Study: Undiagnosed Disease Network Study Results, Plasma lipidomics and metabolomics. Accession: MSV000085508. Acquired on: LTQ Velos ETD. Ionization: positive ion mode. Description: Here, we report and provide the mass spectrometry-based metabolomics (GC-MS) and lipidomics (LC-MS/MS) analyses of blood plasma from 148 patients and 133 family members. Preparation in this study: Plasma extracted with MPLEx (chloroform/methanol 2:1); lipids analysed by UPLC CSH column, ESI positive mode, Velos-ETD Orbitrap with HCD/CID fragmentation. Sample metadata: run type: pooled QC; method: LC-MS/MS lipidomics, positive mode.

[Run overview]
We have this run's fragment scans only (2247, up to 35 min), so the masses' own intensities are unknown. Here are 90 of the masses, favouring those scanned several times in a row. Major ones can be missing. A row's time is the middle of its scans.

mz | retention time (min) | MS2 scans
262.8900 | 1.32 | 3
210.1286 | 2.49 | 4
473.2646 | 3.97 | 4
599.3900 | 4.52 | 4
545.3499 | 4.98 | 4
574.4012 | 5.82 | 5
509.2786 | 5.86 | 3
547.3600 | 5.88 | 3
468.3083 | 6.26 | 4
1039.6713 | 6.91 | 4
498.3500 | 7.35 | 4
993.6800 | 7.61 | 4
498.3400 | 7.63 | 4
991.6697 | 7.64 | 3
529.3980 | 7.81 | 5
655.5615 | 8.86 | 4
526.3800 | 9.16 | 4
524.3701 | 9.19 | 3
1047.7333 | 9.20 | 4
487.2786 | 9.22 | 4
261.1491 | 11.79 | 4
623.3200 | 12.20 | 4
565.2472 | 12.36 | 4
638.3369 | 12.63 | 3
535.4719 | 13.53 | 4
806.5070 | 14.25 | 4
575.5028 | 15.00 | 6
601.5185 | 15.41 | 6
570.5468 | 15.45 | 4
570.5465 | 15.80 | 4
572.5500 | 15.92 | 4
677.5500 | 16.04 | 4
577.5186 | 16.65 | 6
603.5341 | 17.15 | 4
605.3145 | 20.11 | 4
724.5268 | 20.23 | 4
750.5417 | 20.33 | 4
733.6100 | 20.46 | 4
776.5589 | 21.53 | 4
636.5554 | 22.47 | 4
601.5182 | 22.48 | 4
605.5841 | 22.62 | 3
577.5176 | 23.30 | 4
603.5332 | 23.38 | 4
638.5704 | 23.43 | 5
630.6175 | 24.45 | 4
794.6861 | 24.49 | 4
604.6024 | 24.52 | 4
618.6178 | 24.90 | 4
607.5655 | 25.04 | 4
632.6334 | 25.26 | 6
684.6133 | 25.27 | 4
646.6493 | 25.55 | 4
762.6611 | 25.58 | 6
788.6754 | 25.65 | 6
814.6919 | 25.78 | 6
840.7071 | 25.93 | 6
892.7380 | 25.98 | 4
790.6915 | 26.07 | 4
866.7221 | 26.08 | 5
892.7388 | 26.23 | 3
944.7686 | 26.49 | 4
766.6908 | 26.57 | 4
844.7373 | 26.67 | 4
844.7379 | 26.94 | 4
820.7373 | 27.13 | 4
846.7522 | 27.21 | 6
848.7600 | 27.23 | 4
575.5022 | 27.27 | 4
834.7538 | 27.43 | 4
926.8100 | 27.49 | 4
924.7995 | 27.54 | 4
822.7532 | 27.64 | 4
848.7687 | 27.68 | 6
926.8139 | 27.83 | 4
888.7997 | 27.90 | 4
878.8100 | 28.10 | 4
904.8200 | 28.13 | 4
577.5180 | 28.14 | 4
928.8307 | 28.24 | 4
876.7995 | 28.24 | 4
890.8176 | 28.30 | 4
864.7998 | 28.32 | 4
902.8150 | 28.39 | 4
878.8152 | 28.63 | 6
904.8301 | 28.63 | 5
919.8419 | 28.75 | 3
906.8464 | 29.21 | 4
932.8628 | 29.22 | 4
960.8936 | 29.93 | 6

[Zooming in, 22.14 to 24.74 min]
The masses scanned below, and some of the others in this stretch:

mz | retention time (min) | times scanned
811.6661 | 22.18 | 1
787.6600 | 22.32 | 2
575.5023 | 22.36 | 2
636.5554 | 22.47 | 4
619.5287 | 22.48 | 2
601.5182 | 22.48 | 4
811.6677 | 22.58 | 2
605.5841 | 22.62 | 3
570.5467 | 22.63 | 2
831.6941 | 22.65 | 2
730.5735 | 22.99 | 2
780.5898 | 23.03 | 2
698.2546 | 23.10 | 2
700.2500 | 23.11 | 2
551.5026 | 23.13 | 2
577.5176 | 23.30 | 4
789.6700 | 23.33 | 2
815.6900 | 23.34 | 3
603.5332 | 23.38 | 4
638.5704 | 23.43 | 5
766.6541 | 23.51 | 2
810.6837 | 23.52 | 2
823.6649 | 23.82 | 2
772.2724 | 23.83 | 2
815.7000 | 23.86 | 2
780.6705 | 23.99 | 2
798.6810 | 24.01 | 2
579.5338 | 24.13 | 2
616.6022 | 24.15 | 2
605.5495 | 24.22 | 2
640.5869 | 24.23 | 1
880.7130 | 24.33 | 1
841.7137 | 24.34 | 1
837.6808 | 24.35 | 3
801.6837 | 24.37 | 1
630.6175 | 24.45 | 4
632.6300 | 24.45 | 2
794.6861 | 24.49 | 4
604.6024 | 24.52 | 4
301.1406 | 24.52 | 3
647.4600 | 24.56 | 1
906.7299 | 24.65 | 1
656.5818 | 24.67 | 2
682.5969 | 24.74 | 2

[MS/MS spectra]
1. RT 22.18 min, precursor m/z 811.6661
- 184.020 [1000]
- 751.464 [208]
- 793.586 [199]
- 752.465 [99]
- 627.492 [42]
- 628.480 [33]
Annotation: Composition C47H92N2O6P+; not identified further. This scan alone may not settle the call.

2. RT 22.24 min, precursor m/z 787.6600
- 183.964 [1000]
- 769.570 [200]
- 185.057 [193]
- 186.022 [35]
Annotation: Ion formula probably C45H90N2O6P+. What was isolated is the M+2 isotope of that ion.

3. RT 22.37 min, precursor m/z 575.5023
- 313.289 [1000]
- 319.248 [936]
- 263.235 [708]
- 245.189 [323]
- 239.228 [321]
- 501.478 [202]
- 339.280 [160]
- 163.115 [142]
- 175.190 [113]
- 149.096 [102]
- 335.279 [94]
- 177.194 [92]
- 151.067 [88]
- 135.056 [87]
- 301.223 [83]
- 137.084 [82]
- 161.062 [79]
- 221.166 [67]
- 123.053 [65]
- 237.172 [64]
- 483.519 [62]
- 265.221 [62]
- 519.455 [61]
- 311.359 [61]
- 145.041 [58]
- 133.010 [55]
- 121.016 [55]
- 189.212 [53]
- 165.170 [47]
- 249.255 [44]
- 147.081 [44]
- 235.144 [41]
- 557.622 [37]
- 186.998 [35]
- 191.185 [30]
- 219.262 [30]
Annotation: Composition C37H67O4+; not identified further. This scan alone may not settle the call.

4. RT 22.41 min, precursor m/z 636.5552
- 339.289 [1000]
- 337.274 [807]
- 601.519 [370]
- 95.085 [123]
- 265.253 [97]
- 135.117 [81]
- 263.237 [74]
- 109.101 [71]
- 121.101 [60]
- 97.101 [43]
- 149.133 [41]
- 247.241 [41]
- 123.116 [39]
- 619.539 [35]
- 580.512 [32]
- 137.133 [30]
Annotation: diacylglycerol; DG 18:1_18:2; C39H70O5; [M+NH4]+. Chain lengths come from the fragments; sn-positions and double-bond positions are open.
Annotated peaks: 95.085 = C7H11+; 97.101 = C7H13+; 109.101 = C8H13+; 121.101 = C9H13+; 135.117 = C10H15+; 149.133 = C11H17+; 263.237 = C18H31O+; 265.253 = C18H33O+; 337.274 = C21H37O3+; 339.289 = C21H39O3+; 601.519 = C39H69O4+ (loss of H2O + NH3)

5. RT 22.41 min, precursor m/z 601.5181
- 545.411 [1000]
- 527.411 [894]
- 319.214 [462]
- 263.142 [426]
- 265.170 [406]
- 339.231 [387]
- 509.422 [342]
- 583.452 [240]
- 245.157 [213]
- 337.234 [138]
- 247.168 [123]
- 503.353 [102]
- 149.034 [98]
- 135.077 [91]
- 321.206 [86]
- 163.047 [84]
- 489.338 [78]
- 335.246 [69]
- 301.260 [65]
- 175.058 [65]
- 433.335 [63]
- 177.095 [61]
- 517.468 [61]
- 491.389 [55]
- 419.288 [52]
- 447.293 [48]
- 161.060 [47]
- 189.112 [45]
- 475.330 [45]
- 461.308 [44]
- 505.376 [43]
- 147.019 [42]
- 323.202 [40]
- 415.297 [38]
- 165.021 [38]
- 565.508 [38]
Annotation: Elutes with scan 4, and together they fit one molecule, C39H70O5, as [M+NH4]+ there and [M+H-H2O]+ here. The ion is then C39H69O4+.

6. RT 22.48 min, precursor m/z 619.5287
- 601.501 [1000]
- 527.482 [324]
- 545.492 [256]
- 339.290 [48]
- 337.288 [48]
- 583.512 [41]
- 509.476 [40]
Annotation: Comes out with scan 4, and the two masses fit one molecule, C39H70O5, as [M+NH4]+ there and [M+H]+ here. The ion is then C39H71O5+.

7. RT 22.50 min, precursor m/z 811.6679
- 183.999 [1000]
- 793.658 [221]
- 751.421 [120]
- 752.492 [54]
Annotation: Ion formula probably C47H92N2O6P+. This scan alone may not settle the call.

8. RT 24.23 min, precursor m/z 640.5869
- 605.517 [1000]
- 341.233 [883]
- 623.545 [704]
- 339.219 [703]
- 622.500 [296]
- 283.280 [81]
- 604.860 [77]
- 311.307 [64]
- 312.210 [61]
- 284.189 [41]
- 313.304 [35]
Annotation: Ion formula probably C39H78NO5+.

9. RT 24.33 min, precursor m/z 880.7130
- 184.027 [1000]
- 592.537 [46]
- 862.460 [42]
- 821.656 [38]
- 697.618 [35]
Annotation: Ion formula probably C52H99NO7P+. This scan alone may not settle the call.

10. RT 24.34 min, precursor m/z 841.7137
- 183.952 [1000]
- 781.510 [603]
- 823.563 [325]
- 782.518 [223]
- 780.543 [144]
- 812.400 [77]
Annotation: Ion formula probably C49H98N2O6P+. This scan alone may not settle the call. Much of the strong signal is not assigned to this ion.

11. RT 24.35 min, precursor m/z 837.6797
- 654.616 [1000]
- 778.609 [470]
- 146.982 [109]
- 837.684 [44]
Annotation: Likely the lipid SM 42:1;O2 (C47H95N2O6P, [M+Na]+). Confidence 0.83.
Annotated peaks: 146.982 = C2H5NaO4P+; 778.609 = C44H86NNaO6P+ (loss of C3H9N); 837.684 = precursor

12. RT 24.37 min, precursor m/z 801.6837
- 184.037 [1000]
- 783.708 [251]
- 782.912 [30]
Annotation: Ion formula probably C46H94N2O6P+. Confidence 0.73.
Annotated peaks: 184.037 = C4H11NO5P+

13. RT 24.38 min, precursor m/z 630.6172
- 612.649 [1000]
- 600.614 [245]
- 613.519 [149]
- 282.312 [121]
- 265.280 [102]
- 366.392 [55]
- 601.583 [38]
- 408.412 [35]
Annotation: Composition C42H80NO2+; not identified further. This scan alone may not settle the call. Much of the strong signal is not assigned to this ion.

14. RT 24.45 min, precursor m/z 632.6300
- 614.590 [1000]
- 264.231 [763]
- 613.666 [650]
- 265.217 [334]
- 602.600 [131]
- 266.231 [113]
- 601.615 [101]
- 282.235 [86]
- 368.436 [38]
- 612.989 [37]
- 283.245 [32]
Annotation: Composition C42H82NO2+; not identified further. This scan alone may not settle the call. Much of the strong signal is not assigned to this ion.

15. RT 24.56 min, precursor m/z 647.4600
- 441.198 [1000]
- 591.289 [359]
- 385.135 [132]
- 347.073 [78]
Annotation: Composition C42H64O3P+; not identified further. This scan alone may not settle the call. Much of the strong signal is not assigned to this ion.

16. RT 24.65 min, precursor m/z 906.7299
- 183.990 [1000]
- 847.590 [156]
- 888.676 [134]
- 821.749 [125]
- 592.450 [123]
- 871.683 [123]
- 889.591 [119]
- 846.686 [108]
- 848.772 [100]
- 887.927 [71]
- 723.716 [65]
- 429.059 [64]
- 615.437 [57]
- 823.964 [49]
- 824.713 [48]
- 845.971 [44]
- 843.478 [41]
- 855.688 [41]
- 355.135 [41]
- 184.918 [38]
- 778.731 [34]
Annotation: Ion formula probably C54H101NO7P+. This scan alone may not settle the call. Much of the strong signal is not assigned to this ion.

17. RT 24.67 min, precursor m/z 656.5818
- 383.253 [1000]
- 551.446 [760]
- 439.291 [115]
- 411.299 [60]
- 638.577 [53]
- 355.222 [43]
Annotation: Composition C39H78NO6+; not identified further. This scan alone may not settle the call. Much of the strong signal is not assigned to this ion.

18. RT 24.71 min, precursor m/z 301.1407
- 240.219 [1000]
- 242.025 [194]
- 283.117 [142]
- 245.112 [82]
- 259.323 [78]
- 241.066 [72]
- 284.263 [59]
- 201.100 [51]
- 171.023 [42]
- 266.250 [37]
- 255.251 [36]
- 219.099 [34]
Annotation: Composition C16H22NaO4+; not identified further. This ion alone may not settle the call. Much of the strong signal is not assigned to this ion.

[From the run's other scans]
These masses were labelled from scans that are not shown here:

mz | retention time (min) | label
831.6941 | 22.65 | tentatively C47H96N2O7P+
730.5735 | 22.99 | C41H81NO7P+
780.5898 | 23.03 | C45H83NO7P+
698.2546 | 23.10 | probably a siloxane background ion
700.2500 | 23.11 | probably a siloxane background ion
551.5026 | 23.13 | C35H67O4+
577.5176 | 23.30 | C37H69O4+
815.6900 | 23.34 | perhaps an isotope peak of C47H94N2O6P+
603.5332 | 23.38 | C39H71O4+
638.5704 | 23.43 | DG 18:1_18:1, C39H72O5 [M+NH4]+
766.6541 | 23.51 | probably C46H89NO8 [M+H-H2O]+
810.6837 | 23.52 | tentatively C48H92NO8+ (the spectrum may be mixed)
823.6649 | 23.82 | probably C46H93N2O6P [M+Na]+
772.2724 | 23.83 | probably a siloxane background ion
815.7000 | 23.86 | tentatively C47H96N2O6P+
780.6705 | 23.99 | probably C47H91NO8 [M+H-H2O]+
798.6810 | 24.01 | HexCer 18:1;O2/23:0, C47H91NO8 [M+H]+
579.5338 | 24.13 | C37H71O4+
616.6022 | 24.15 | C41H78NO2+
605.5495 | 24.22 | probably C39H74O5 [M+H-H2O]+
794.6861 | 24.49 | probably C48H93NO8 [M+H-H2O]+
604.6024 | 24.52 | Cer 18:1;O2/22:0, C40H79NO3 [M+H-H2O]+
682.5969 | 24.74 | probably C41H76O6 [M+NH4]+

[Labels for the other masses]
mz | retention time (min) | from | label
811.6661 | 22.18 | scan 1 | probably C47H92N2O6P+
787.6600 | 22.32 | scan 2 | perhaps an isotope peak of C45H90N2O6P+
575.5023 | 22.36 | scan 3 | probably C37H67O4+
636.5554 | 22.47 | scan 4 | DG 18:1_18:2, C39H70O5 [M+NH4]+
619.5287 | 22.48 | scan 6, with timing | probably [M+H]+ of the molecule that gives 636.5554 (DG 18:1_18:2)
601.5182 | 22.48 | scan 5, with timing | probably [M+H-H2O]+ of the molecule that gives 636.5554 (DG 18:1_18:2)
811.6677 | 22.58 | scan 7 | tentatively C47H92N2O6P+
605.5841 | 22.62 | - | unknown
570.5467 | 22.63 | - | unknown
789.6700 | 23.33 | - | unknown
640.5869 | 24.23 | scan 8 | tentatively C39H78NO5+
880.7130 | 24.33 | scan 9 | tentatively C52H99NO7P+
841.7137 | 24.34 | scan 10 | tentatively C49H98N2O6P+ (the spectrum may be mixed)
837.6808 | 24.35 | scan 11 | likely SM 42:1;O2, C47H95N2O6P [M+Na]+
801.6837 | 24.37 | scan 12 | tentatively C46H94N2O6P+
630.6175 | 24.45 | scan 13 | probably C42H80NO2+ (the spectrum may be mixed)
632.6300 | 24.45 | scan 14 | probably C42H82NO2+ (the spectrum may be mixed)
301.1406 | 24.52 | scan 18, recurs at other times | probably C16H22NaO4+ (the spectrum may be mixed) (perhaps background, or a peak's tail)
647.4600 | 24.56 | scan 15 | probably C42H64O3P+ (the spectrum may be mixed)
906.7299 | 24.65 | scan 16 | tentatively C54H101NO7P+ (the spectrum may be mixed)
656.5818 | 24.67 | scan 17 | probably C39H78NO6+ (the spectrum may be mixed)

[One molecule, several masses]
- At 22.47 min, 3 masses probably come from one molecule, DG 18:1_18:2 (C39H70O5): 636.5554 [M+NH4]+, 619.5287 [M+H]+ and 601.5182 [M+H-H2O]+.